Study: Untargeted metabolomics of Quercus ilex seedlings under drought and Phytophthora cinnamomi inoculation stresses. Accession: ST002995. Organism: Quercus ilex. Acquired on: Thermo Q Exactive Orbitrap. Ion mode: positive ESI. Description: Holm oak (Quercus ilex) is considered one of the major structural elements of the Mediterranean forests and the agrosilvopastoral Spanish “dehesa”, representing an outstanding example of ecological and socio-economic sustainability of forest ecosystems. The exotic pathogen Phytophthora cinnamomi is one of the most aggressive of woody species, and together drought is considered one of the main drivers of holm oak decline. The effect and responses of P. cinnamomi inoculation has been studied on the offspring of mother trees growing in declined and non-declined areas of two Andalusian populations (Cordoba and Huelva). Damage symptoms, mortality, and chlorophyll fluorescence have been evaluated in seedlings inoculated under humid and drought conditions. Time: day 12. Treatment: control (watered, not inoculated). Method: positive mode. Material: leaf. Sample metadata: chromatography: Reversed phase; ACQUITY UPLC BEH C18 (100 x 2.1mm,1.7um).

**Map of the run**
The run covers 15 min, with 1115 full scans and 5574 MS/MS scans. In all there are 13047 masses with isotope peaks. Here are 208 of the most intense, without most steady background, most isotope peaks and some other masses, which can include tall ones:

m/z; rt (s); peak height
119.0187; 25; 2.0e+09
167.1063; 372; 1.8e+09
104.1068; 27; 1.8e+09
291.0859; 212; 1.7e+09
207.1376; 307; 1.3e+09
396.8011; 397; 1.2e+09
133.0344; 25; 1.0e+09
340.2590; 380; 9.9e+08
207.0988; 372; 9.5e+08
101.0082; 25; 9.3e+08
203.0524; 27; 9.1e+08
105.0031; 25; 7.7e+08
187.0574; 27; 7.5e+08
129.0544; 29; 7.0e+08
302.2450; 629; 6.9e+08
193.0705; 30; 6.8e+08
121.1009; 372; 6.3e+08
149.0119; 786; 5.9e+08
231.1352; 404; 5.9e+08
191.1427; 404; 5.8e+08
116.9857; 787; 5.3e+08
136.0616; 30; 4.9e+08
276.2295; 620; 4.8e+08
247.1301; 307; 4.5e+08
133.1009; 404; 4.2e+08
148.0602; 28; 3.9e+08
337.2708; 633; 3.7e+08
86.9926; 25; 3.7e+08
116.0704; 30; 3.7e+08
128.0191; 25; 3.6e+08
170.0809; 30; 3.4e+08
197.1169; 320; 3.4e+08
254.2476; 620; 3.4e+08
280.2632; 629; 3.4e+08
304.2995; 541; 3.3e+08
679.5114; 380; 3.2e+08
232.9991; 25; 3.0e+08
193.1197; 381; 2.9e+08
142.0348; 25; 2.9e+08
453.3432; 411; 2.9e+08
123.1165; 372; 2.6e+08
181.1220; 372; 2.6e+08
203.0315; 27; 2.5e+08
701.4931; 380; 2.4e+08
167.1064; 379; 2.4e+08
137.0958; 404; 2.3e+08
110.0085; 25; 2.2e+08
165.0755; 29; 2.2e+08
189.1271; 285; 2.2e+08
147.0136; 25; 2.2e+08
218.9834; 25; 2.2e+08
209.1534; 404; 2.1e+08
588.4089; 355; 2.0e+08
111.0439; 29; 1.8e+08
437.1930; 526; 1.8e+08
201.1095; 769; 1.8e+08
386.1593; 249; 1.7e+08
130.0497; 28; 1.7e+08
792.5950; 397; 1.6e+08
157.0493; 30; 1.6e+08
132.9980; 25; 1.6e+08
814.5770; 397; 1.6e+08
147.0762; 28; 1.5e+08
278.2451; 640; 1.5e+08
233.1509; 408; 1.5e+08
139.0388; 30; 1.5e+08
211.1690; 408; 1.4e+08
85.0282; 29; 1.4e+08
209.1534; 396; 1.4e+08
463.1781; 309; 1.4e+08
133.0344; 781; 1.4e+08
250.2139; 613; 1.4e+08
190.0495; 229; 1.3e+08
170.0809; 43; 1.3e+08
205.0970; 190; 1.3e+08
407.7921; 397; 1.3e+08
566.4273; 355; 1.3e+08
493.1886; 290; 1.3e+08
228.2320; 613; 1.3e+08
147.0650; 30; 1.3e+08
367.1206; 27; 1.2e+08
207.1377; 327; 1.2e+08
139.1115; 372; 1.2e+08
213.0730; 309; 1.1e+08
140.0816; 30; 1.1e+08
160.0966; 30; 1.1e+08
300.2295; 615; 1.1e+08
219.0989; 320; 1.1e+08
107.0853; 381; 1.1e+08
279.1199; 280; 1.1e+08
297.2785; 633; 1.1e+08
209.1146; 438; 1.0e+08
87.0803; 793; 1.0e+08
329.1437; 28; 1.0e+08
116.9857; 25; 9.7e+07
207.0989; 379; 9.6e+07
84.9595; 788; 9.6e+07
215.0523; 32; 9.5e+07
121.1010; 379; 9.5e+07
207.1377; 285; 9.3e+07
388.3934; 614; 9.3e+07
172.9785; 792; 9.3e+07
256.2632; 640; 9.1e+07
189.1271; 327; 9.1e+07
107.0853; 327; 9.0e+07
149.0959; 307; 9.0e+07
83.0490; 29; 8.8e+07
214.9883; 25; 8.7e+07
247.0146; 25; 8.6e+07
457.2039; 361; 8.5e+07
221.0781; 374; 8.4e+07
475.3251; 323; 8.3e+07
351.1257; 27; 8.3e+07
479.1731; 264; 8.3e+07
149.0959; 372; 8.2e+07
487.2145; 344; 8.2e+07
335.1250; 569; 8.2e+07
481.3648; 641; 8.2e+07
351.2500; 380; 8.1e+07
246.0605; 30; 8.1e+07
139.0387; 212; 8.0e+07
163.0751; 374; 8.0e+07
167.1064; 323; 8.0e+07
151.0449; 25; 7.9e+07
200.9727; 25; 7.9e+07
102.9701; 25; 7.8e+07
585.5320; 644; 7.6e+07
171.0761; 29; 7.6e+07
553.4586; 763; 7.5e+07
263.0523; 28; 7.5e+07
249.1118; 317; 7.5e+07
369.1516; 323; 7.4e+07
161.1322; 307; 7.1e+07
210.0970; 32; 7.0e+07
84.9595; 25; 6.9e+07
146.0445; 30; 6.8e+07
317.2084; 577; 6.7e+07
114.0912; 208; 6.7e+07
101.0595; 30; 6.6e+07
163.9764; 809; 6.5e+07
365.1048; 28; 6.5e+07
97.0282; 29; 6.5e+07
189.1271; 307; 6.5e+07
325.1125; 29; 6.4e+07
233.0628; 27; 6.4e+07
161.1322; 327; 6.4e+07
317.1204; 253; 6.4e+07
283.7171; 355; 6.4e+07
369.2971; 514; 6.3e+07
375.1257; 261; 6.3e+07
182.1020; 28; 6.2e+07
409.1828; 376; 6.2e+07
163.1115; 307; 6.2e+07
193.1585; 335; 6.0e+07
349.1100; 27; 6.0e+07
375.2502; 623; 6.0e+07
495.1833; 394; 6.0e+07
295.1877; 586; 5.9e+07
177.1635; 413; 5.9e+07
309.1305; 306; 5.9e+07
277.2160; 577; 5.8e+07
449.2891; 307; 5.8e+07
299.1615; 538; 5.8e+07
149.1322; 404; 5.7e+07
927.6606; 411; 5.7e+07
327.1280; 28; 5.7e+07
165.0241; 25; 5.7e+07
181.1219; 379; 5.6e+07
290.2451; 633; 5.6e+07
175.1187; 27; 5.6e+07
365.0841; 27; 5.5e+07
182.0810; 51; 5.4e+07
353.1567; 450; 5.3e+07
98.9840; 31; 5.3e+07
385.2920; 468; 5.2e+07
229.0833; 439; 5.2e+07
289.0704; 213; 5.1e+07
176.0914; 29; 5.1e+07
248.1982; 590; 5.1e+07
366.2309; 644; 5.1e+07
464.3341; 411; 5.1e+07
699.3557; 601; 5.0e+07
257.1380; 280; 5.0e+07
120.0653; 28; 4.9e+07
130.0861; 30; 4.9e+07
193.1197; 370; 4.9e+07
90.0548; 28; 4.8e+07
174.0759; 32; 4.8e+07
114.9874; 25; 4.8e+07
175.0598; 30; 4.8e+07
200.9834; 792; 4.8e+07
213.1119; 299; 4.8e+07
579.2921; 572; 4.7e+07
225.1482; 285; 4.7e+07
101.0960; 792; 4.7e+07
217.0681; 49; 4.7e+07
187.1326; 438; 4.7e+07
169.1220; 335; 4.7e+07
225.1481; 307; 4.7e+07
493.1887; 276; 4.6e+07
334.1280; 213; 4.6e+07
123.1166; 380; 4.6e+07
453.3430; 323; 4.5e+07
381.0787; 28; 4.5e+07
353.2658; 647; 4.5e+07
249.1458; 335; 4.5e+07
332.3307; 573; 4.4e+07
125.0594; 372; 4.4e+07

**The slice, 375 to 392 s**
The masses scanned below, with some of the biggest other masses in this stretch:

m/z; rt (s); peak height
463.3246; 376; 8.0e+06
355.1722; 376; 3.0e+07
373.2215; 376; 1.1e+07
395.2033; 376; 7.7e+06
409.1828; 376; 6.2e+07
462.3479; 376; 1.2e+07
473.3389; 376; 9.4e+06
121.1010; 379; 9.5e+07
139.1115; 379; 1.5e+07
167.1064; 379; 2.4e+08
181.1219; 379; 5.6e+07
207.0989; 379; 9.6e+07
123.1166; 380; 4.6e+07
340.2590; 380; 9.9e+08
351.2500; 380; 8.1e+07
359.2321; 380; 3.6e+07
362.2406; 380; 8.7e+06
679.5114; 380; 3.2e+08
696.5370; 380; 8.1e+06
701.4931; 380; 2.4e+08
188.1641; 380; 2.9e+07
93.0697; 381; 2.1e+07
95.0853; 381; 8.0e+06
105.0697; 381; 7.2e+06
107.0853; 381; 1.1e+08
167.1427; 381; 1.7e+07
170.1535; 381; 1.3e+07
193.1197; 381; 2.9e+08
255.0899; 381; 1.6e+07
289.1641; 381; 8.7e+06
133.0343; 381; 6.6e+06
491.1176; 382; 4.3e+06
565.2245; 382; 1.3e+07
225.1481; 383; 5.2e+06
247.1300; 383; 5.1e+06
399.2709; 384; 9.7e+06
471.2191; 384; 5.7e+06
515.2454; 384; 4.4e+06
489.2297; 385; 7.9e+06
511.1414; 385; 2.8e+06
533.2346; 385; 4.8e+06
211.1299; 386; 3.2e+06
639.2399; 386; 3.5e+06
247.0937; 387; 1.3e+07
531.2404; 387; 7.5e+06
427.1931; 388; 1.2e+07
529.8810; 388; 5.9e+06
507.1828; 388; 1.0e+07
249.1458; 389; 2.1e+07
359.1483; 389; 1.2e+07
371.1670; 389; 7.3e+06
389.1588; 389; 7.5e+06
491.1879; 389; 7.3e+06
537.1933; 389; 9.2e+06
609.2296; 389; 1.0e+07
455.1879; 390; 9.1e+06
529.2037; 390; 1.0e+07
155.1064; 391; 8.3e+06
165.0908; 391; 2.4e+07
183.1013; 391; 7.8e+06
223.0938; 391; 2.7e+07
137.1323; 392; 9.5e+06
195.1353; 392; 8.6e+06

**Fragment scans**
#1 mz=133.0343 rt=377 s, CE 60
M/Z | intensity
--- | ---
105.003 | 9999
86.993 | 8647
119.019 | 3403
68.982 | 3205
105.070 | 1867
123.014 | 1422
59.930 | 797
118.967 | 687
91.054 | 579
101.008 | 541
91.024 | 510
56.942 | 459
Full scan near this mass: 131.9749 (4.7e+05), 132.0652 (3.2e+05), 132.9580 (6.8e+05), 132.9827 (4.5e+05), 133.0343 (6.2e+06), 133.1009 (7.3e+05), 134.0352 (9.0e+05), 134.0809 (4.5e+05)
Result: Reads as magnesium adduct ion (MgC3H9O4+).

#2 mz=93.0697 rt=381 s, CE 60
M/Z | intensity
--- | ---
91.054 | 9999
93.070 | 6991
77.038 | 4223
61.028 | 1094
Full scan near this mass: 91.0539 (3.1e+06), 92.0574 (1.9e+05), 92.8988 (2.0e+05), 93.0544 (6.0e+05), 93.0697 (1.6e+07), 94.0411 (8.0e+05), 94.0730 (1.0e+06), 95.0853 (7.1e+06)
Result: Tentative composition C7H9+.

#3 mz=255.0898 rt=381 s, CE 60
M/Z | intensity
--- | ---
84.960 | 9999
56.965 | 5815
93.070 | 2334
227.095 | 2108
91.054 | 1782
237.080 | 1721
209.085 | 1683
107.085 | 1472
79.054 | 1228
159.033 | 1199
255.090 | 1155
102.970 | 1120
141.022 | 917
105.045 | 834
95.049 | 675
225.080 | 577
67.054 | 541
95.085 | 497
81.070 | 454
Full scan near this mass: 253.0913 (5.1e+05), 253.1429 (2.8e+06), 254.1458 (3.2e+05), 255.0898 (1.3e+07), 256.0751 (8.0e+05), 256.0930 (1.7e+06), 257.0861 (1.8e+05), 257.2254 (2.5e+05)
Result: Losses from the precursor: H2O to 237.080, CO to 227.095, CH2O2 to 209.085. By mass alone: 107.085 C8H11+, 105.045 C6H5N2+, 95.049 C6H7O+, 93.070 C7H9+, 91.054 C7H7+, 79.054 C6H7+, 67.054 C5H7+.

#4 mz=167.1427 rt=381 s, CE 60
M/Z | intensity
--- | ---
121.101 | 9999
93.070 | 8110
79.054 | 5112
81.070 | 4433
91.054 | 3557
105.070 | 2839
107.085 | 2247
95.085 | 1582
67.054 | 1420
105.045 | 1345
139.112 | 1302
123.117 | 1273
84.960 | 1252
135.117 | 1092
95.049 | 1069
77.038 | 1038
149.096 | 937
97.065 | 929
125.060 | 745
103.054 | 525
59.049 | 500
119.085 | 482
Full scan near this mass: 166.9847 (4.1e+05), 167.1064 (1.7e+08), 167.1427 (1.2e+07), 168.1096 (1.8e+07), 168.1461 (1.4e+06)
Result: Tentative composition C11H19O+. The call may need more than this one scan. The spectrum may be mixed.
Ranked candidates for C11H18O [M+H]+:
  2,4-Undecadienal, CCCCCCC=CC=CC=O 27%
  undec-4-en-1-yn-3-ol, C#CC(O)C=CCCCCCC 7%
  other 66%
Peak formulas, by exact mass:
  59.049 C3H7O+
  67.054 C5H7+
  77.038 C6H5+
  79.054 C6H7+ (loss of C5H12O)
  81.070 C6H9+ (loss of C5H10O)
  91.054 C7H7+
  93.070 C7H9+ (loss of C4H10O)
  95.049 C6H7O+ (loss of C5H12)
  95.085 C7H11+ (loss of C4H8O)
  97.065 C6H9O+ (loss of C5H10)
  105.070 C8H9+
  107.085 C8H11+ (loss of C3H8O)
  119.085 C9H11+
  121.101 C9H13+ (loss of C2H6O)
  123.117 C9H15+ (loss of C2H4O)
  135.117 C10H15+ (loss of CH4O)
  139.112 C9H15O+ (loss of C2H4)

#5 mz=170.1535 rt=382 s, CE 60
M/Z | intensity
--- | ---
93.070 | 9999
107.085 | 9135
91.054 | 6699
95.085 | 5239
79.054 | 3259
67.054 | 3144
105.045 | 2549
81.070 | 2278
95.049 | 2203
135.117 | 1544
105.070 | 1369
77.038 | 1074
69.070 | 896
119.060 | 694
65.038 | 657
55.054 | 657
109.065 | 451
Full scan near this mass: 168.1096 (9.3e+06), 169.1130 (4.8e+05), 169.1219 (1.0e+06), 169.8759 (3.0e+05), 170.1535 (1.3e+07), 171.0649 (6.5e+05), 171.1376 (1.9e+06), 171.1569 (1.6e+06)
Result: Ion C10H20NO+, likely [M+NH4]+ of C10H16O; structure open.
Peak formulas, by exact mass:
  55.054 C4H7+
  65.038 C5H5+
  67.054 C5H7+
  69.070 C5H9+
  77.038 C6H5+
  79.054 C6H7+
  81.070 C6H9+ (loss of C4H11NO)
  91.054 C7H7+
  93.070 C7H9+
  95.085 C7H11+ (loss of C3H9NO)
  107.085 C8H11+
  135.117 C10H15+ (loss of H2O + NH3)

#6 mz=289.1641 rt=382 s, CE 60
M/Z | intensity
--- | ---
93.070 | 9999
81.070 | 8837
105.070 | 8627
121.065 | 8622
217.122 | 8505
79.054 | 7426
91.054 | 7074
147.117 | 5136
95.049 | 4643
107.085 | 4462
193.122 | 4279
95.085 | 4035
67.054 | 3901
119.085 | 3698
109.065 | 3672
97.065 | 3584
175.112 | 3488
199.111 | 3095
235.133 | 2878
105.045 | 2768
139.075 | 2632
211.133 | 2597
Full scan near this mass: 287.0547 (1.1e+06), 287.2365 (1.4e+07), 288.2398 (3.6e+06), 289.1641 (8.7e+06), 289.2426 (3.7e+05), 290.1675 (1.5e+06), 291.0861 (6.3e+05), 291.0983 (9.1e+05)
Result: Ion C14H25O6+, likely [M+H]+ of C14H24O6; structure open.
Ranked candidates for C14H24O6 [M+H]+:
  3,10-dihydroxy-4,9-dimethyldodec-6-enedioic acid, CC(CC=CCC(C)C(O)CC(=O)O)C(O)CC(=O)O 38%
  other 62%
Peak formulas, by exact mass:
  67.054 C5H7+
  79.054 C6H7+
  81.070 C6H9+
  91.054 C7H7+
  93.070 C7H9+
  95.049 C6H7O+
  95.085 C7H11+
  97.065 C6H9O+
  105.070 C8H9+
  107.085 C8H11+
  109.065 C7H9O+
  119.085 C9H11+
  121.065 C8H9O+
  139.075 C8H11O2+
  147.117 C11H15+
  175.112 C12H15O+
  193.122 C12H17O2+
  199.111 C14H15O+
  211.133 C12H19O3+ (loss of C2H6O3)
  217.122 C14H17O2+
  235.133 C14H19O3+ (loss of 3 H2O)

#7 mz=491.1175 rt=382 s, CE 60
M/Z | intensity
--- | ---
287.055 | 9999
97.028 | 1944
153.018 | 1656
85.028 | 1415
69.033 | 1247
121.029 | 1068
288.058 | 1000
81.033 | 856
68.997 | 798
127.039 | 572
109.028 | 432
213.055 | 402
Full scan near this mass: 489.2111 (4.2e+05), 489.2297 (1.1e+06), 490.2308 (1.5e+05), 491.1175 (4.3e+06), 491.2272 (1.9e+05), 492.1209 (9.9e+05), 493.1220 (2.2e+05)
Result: [M+H]+ of C23H22O12; probably kaempferol-O-acetylhexoside, CC(=O)OCC1OC(Oc2c(-c3ccc(O)cc3)oc3cc(O)cc(O)c3c2=O)C(O)C(O)C1O or a near isomer.
Ranked candidates for C23H22O12 [M+H]+:
  kaempferol-O-acetylhexoside, CC(=O)OCC1OC(Oc2c(-c3ccc(O)cc3)oc3cc(O)cc(O)c3c2=O)C(O)C(O)C1O 20%
  other 80%
Peak formulas, by exact mass:
  68.997 C3HO2+
  69.033 C4H5O+
  81.033 C5H5O+
  85.028 C4H5O2+
  97.028 C5H5O2+
  109.028 C6H5O2+
  121.029 C7H5O2+
  127.039 C6H7O3+
  153.018 C7H5O4+
  213.055 C13H9O3+
  287.055 C15H11O6+

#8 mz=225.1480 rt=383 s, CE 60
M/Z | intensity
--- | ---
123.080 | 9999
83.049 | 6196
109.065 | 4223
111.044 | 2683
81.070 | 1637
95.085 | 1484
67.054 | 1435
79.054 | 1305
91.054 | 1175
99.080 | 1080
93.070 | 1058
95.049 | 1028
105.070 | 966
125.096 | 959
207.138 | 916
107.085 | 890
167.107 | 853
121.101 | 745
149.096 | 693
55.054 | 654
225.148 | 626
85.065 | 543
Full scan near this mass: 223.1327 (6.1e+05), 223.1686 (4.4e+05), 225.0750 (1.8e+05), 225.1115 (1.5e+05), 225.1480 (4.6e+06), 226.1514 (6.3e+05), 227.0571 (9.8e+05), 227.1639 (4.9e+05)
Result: Ion formula C13H21O3+; adduct and structure open.
Peak formulas, by exact mass:
  55.054 C4H7+
  67.054 C5H7+
  79.054 C6H7+
  81.070 C6H9+
  83.049 C5H7O+
  85.065 C5H9O+
  91.054 C7H7+
  93.070 C7H9+
  95.049 C6H7O+
  95.085 C7H11+
  99.080 C6H11O+
  105.070 C8H9+
  107.085 C8H11+
  109.065 C7H9O+
  111.044 C6H7O2+
  121.101 C9H13+
  123.080 C8H11O+
  125.096 C8H13O+
  149.096 C10H13O+ (loss of C3H8O2)
  167.107 C10H15O2+ (loss of C3H6O)
  207.138 C13H19O2+ (loss of H2O)
  225.148 C13H21O3+ precursor

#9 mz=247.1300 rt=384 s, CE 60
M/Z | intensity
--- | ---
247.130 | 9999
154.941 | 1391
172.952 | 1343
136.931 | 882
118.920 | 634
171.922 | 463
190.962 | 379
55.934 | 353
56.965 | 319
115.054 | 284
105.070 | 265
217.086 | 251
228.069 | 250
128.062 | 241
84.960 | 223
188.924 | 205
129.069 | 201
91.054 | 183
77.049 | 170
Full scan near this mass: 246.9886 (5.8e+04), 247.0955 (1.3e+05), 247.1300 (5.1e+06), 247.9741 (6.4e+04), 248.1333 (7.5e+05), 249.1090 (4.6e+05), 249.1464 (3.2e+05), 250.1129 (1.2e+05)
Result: Ion formula C13H20NaO3+; adduct and structure open. This ion alone may not settle the call.

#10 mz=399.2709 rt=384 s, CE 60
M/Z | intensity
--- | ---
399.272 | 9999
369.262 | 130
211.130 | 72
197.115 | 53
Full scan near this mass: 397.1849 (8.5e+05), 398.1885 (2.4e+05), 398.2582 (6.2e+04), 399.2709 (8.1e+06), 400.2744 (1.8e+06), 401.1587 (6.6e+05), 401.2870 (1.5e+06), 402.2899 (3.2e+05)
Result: Ion formula C20H40NaO6+; adduct and structure open.
Peak formulas, by exact mass:
  197.115 C9H18NaO3+
  211.130 C10H20NaO3+
  369.262 C19H38NaO5+ (loss of CH2O)
  399.272 C20H40NaO6+ precursor

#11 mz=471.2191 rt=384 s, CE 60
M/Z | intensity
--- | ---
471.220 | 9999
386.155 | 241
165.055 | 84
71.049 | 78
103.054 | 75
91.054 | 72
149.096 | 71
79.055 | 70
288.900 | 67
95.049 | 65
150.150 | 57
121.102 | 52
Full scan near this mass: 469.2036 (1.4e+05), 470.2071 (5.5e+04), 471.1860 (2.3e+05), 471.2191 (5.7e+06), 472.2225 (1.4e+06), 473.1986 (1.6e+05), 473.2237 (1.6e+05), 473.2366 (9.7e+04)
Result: Formula candidates: C21H36NaO10+ 0.56; C27H35O5S+ 0.35. If right, neutral C21H36O10, [M+Na]+. Assuming C21H36NaO10+: fragments: 165.055 C9H9O3+, 149.096 C10H13O+, 121.102 C9H13+, 103.054 C8H7+, 95.049 C6H7O+, 91.054 C7H7+, 79.055 C6H7+, 71.049 C4H7O+.

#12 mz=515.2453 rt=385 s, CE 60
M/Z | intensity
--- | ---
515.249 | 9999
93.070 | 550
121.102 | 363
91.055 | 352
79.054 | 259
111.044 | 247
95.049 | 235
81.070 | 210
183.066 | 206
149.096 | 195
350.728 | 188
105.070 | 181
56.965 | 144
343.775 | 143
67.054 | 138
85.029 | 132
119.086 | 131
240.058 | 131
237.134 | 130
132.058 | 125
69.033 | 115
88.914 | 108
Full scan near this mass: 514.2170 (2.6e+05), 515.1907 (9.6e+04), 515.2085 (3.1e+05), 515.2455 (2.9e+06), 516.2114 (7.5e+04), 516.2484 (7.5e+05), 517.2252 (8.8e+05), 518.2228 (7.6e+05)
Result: By mass alone: 149.096 C10H13O+, 119.086 C9H11+, 111.044 C6H7O2+, 105.070 C8H9+, 95.049 C6H7O+, 93.070 C7H9+, 91.055 C7H7+, 81.070 C6H9+, 79.054 C6H7+, 69.033 C4H5O+, 67.054 C5H7+.

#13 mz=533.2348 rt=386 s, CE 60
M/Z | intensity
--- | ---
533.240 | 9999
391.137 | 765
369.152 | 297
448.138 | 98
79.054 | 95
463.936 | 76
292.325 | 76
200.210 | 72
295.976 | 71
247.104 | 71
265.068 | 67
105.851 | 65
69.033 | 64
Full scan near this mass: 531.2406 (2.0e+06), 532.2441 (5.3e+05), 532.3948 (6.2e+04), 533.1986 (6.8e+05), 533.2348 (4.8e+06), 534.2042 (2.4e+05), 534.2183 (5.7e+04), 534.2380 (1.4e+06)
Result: By mass alone: 79.054 C6H7+, 69.033 C4H5O+. Formula candidates: C32H37O5S+ 0.16.

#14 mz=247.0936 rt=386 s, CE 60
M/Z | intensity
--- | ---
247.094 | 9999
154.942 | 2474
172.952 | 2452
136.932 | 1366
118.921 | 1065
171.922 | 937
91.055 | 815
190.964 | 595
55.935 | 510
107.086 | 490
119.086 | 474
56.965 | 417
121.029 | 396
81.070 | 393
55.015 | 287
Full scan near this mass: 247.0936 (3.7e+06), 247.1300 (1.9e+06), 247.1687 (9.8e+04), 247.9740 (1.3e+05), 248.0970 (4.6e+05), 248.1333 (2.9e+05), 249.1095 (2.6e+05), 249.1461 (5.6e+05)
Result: By mass alone: 91.055 C7H7+, 81.070 C6H9+.

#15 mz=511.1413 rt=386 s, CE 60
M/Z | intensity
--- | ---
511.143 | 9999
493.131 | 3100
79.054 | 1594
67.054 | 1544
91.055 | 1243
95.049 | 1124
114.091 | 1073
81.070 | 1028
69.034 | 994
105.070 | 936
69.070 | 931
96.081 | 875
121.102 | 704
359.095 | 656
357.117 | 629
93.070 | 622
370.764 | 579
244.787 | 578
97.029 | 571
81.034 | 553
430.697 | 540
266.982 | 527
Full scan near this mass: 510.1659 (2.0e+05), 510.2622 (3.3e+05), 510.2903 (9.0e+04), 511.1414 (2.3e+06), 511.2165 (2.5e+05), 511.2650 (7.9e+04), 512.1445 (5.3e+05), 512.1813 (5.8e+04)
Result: Tentative composition C21H28NaO13+.
Peak formulas, by exact mass:
  67.054 C5H7+
  69.034 C4H5O+
  69.070 C5H9+
  79.054 C6H7+
  81.034 C5H5O+
  81.070 C6H9+
  91.055 C7H7+
  93.070 C7H9+
  95.049 C6H7O+
  97.029 C5H5O2+
  105.070 C8H9+
  121.102 C9H13+
  357.117 C16H21O9+
  359.095 C13H20NaO10+
  493.131 C21H26NaO12+ (loss of H2O)
  511.143 C21H28NaO13+ precursor

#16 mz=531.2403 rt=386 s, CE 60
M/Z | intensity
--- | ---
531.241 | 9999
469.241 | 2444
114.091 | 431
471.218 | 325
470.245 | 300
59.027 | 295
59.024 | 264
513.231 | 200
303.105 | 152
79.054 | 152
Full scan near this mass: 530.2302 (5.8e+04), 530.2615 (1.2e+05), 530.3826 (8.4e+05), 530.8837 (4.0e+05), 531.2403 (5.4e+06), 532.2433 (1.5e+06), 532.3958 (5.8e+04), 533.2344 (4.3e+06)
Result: Losses from the precursor: C2H4O2 to 471.218. By mass alone: 114.091 C6H12NO+, 79.054 C6H7+.

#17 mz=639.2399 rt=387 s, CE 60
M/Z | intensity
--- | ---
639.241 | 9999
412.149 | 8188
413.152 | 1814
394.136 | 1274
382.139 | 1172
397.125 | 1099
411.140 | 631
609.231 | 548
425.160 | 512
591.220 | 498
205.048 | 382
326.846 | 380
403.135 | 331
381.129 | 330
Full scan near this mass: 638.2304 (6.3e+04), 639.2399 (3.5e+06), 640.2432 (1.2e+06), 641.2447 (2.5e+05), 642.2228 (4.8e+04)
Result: Ion C32H40NaO12+, likely [M+Na]+ of C32H40O12; structure open.
Ranked candidates for C32H40O12 [M+Na]+:
  COc1cc(C(O)C(CO)Oc2c(OC)cc(C3Oc4c(OC)cc(CCCO)cc4C3CO)cc2OC)cc(OC)c1O (in silico) 17%
  other 83%
Peak formulas, by exact mass:
  205.048 C9H10NaO4+
  381.129 C20H22NaO6+
  382.139 C20H23NaO6+•
  397.125 C20H22NaO7+
  403.135 C19H24NaO8+
  412.149 C21H25NaO7+•
  425.160 C24H25O7+
  591.220 C31H36NaO10+ (loss of CH4O2)
  609.231 C31H38NaO11+ (loss of CH2O)
  639.241 C32H40NaO12+ precursor

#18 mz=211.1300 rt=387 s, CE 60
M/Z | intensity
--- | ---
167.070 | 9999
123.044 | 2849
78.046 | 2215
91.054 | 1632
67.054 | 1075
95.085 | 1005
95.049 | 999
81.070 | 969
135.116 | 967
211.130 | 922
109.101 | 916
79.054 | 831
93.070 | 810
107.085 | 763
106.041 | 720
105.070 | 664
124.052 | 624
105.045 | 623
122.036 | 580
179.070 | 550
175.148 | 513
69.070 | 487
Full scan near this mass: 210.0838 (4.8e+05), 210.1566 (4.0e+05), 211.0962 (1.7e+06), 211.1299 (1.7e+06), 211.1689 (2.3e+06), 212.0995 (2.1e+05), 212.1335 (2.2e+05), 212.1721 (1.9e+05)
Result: Tentative composition C10H20NaO3+. Much of the strong signal is not assigned to this ion. The spectrum may be mixed.

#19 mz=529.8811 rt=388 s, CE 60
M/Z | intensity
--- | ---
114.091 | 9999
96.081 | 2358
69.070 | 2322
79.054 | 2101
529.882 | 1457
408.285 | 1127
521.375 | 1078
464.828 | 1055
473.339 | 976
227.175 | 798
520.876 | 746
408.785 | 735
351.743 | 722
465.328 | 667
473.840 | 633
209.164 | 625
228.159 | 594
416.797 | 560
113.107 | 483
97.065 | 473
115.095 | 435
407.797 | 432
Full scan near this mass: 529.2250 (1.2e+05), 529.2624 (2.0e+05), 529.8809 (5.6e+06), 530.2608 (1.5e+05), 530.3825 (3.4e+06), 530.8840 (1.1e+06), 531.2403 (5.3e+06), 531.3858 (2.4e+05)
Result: By mass alone: 114.091 C6H12NO+, 96.081 C6H10N+, 79.054 C6H7+, 69.070 C5H9+.

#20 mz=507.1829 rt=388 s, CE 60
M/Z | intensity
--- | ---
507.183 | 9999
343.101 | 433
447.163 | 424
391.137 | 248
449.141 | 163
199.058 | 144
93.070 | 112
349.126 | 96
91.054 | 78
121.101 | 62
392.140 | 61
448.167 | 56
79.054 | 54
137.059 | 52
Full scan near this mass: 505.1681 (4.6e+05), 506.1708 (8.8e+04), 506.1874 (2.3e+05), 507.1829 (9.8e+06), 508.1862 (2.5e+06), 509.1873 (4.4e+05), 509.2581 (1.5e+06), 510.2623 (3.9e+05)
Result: Ion C23H32NaO11+, likely [M+Na]+ of C23H32O11; structure open. Class: Saccharolipids.
Ranked candidates for C23H32O11 [M+Na]+:
  C=CCc1ccc(OC2OC(COC(=O)CC(C)(O)CC(=O)OC)C(O)C(O)C2O)c(OC)c1 (in silico) 12%
  other 88%
Peak formulas, by exact mass:
  79.054 C6H7+
  91.054 C7H7+
  93.070 C7H9+
  121.101 C9H13+
  137.059 C8H9O2+
  199.058 C7H12NaO5+
  343.101 C13H20NaO9+
  349.126 C16H22NaO7+
  391.137 C18H24NaO8+
  447.163 C21H28NaO9+ (loss of C2H4O2)
  449.141 C20H26NaO10+ (loss of C3H6O)
  507.183 C23H32NaO11+ precursor

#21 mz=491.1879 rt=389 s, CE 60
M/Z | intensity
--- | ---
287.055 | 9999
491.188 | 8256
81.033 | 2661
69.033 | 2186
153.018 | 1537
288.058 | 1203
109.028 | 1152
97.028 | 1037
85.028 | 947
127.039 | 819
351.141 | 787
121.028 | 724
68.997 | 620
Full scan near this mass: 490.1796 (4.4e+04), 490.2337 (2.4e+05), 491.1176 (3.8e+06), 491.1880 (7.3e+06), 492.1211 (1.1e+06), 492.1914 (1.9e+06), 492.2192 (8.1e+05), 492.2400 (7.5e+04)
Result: By mass alone: 127.039 C6H7O3+, 109.028 C6H5O2+, 97.028 C5H5O2+, 85.028 C4H5O2+, 81.033 C5H5O+, 69.033 C4H5O+.

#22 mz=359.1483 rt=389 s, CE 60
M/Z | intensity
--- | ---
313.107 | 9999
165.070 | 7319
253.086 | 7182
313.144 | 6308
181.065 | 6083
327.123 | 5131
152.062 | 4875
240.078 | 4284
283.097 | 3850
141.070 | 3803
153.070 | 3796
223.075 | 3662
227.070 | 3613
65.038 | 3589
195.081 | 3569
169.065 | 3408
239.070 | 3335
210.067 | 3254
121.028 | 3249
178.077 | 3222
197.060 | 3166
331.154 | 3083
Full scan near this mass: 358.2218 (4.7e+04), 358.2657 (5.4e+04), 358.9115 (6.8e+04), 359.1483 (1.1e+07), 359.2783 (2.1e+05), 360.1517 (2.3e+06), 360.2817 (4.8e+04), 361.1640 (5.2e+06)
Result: Tentatively COc1cc(-c2cc3cc(CCCO)cc(OC)c3o2)cc(OC)c1O or a related isomer (C20H22O6, [M+H]+).
Ranked candidates for C20H22O6 [M+H]+:
  COc1cc(-c2cc3cc(CCCO)cc(OC)c3o2)cc(OC)c1O 41%
  other 59%
Peak formulas, by exact mass:
  65.038 C5H5+
  121.028 C7H5O2+
  141.070 C11H9+
  152.062 C12H8+•
  153.070 C12H9+
  165.070 C13H9+
  169.065 C12H9O+
  178.077 C14H10+•
  181.065 C13H9O+
  195.081 C14H11O+
  197.060 C13H9O2+
  210.067 C14H10O2+•
  223.075 C15H11O2+
  227.070 C14H11O3+
  239.070 C15H11O3+
  240.078 C15H12O3+•
  253.086 C16H13O3+
  283.097 C17H15O4+ (loss of C3H8O2)
  313.107 C18H17O5+ (loss of C2H6O)
  313.144 C19H21O4+ (loss of CH2O2)
  327.123 C19H19O5+ (loss of CH4O)
  331.154 C19H23O5+ (loss of CO)

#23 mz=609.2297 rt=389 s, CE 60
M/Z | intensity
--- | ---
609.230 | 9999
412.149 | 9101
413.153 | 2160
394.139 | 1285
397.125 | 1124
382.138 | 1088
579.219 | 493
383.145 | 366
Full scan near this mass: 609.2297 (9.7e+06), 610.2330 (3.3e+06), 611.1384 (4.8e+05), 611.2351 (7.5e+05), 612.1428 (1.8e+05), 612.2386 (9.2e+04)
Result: Tentatively COc1cc(C(O)C(CO)Oc2c(OC)cc(C3Oc4c(OC)cc(CCCO)cc4C3CO)cc2OC)ccc1O (C31H38O11, [M+Na]+). Class: 2-arylbenzofuran flavonoids.
Ranked candidates for C31H38O11 [M+Na]+:
  COc1cc(C(O)C(CO)Oc2c(OC)cc(C3Oc4c(OC)cc(CCCO)cc4C3CO)cc2OC)ccc1O 57%
  COc1cc(CC2COC(c3cc(OC)c(OC(CO)C(O)c4ccc(O)c(OC)c4)c(OC)c3)C2CO)ccc1O 9%
  COc1ccc(C(O)C(CO)Oc2c(OC)cc(C3Oc4c(OC)cc(CCCO)cc4C3CO)cc2OC)cc1O 6%
  COc1cc(C(O)C(CO)Oc2c(OC)cc(C3OC(CO)c4cc(CCCO)cc(OC)c43)cc2OC)ccc1O 5%
  other 23%
Peak formulas, by exact mass:
  382.138 C20H23NaO6+•
  394.139 C21H23NaO6+•
  397.125 C20H22NaO7+
  412.149 C21H25NaO7+•
  579.219 C30H36NaO10+ (loss of CH2O)
  609.230 C31H38NaO11+ precursor

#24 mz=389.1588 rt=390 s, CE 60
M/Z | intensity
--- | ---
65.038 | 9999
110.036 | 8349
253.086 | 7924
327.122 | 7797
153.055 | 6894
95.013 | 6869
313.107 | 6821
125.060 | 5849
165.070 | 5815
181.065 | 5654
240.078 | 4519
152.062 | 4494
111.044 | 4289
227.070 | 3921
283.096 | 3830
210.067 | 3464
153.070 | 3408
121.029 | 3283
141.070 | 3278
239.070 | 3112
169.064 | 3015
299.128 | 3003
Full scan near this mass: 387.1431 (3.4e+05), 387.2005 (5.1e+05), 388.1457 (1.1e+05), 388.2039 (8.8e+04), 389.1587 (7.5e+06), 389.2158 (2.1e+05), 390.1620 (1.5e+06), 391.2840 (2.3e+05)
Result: Tentative composition C21H25O7+.
Peak formulas, by exact mass:
  65.038 C5H5+
  95.013 C5H3O2+
  110.036 C6H6O2+•
  111.044 C6H7O2+
  121.029 C7H5O2+
  125.060 C7H9O2+
  141.070 C11H9+
  152.062 C12H8+•
  153.055 C8H9O3+
  153.070 C12H9+
  165.070 C13H9+
  169.064 C12H9O+
  181.065 C13H9O+
  210.067 C14H10O2+•
  227.070 C14H11O3+
  239.070 C15H11O3+
  240.078 C15H12O3+•
  253.086 C16H13O3+
  283.096 C17H15O4+
  299.128 C18H19O4+ (loss of C3H6O3)
  313.107 C18H17O5+ (loss of C3H8O2)
  327.122 C19H19O5+ (loss of C2H6O2)

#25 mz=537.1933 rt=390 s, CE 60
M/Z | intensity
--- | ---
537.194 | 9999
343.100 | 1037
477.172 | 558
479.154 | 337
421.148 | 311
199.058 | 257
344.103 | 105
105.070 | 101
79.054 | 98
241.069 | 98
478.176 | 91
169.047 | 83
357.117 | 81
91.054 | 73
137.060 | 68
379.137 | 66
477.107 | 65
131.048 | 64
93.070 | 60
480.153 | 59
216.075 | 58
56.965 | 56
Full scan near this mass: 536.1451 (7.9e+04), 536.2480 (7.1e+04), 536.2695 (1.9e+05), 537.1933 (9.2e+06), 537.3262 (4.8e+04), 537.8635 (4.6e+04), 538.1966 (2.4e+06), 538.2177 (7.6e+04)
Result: Ion C24H34NaO12+, likely [M+Na]+ of C24H34O12; structure open.
Peak formulas, by exact mass:
  79.054 C6H7+
  91.054 C7H7+
  93.070 C7H9+
  105.070 C8H9+
  131.048 C9H7O+
  137.060 C8H9O2+
  169.047 C6H10NaO4+
  199.058 C7H12NaO5+
  241.069 C9H14NaO6+
  343.100 C13H20NaO9+
  357.117 C16H21O9+
  379.137 C19H23O8+
  421.148 C21H25O9+
  477.172 C22H30NaO10+ (loss of C2H4O2)
  537.194 C24H34NaO12+ precursor

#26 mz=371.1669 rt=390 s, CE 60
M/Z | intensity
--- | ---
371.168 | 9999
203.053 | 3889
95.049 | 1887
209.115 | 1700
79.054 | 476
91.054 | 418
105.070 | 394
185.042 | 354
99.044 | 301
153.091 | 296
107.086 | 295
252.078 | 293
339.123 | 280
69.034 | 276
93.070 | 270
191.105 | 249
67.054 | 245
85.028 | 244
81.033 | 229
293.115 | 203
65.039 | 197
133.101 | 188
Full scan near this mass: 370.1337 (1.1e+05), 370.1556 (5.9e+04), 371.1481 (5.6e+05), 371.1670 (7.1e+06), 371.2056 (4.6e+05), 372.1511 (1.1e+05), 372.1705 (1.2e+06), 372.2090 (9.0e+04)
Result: Ion C16H28NaO8+, likely [M+Na]+ of C16H28O8; structure open.
Peak formulas, by exact mass:
  65.039 C5H5+
  67.054 C5H7+
  69.034 C4H5O+
  79.054 C6H7+
  81.033 C5H5O+
  85.028 C4H5O2+
  91.054 C7H7+
  93.070 C7H9+
  95.049 C6H7O+
  99.044 C5H7O2+
  105.070 C8H9+
  107.086 C8H11+
  133.101 C10H13+
  153.091 C9H13O2+
  185.042 C6H10NaO5+
  191.105 C10H16NaO2+
  203.053 C6H12NaO6+
  209.115 C10H18NaO3+
  371.168 C16H28NaO8+ precursor

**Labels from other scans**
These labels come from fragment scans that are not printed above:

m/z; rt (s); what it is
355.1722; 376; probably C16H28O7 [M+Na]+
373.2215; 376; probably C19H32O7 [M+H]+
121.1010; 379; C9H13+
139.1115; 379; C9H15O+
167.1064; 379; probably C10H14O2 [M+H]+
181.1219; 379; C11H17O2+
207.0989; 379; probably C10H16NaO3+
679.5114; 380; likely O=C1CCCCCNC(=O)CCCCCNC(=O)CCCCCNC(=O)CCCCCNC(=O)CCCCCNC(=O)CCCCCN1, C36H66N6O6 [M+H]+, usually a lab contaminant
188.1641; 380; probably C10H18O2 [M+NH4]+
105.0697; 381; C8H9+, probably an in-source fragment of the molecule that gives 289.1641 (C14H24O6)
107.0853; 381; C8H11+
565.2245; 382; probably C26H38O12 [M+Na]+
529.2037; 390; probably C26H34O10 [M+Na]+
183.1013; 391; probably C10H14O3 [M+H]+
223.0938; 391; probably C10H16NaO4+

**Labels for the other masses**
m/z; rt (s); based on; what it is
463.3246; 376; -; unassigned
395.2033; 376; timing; probably [M+Na]+ of the molecule that gives 373.2215 (C19H32O7)
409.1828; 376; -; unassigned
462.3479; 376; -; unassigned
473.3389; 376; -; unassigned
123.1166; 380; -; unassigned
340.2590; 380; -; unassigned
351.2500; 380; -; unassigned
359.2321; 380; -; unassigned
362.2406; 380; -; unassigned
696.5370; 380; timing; probably [M+NH4]+ of the molecule that gives 679.5114 (C36H66N6O6), usually a lab contaminant
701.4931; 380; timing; probably [M+Na]+ of the molecule that gives 679.5114 (C36H66N6O6), usually a lab contaminant
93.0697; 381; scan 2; tentatively C7H9+
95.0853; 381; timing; probably an in-source fragment of the molecule that gives 289.1641 (C14H24O6)
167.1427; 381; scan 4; tentatively C11H19O+ (the spectrum may be mixed)
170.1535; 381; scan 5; probably C10H16O [M+NH4]+
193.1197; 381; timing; probably [M+Na]+ of the molecule that gives 188.1641 (C10H18O2)
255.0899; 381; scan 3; unassigned
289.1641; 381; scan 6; probably C14H24O6 [M+H]+
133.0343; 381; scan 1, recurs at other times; probably a magnesium adduct ion (perhaps background, or a peak's tail)
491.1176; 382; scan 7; likely kaempferol-O-acetylhexoside or an isomer, C23H22O12 [M+H]+
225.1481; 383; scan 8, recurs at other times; C13H21O3+ (perhaps background, or a peak's tail)
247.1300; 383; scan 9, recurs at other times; probably C13H20NaO3+ (perhaps background, or a peak's tail)
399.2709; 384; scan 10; C20H40NaO6+
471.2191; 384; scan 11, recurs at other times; unassigned (perhaps background, or a peak's tail)
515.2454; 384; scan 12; unassigned
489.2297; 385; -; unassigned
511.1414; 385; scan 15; tentatively C21H28NaO13+
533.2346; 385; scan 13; unassigned
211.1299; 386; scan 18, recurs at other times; tentatively C10H20NaO3+ (the spectrum may be mixed) (perhaps background, or a peak's tail)
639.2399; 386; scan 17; probably C32H40O12 [M+Na]+
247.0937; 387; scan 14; unassigned
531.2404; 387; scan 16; unassigned
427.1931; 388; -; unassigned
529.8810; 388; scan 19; unassigned
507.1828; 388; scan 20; probably C23H32O11 [M+Na]+
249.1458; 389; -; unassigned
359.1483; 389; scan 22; tentatively COc1cc(-c2cc3cc(CCCO)cc(OC)c3o2)cc(OC)c1O or an isomer, C20H22O6 [M+H]+
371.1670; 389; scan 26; probably C16H28O8 [M+Na]+
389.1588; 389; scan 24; tentatively C21H25O7+
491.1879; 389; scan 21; unassigned
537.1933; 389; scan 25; probably C24H34O12 [M+Na]+
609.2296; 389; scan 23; tentatively COc1cc(C(O)C(CO)Oc2c(OC)cc(C3Oc4c(OC)cc(CCCO)cc4C3CO)cc2OC)ccc1O, C31H38O11 [M+Na]+
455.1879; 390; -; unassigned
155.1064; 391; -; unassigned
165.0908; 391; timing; probably [M+H-H2O]+ of the molecule that gives 183.1013 (C10H14O3)
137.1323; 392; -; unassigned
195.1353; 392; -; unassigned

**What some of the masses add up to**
- At 376 s, 2 masses probably come from one molecule, C19H32O7: 373.2215 [M+H]+ and 395.2033 [M+Na]+.
- At 380 s, 3 masses probably come from one molecule, likely O=C1CCCCCNC(=O)CCCCCNC(=O)CCCCCNC(=O)CCCCCNC(=O)CCCCCNC(=O)CCCCCN1 (C36H66N6O6), usually a lab contaminant: 679.5114 [M+H]+, 701.4931 [M+Na]+ and 696.5370 [M+NH4]+.
- At 380 s, 2 masses probably come from one molecule, C10H18O2: 188.1641 [M+NH4]+ and 193.1197 [M+Na]+.
- At 381 s, 3 masses probably come from one molecule, C14H24O6: 289.1641 [M+H]+, 95.0853 fragment and 105.0697 fragment.
- At 391 s, 2 masses probably come from one molecule, C10H14O3: 183.1013 [M+H]+ and 165.0908 [M+H-H2O]+.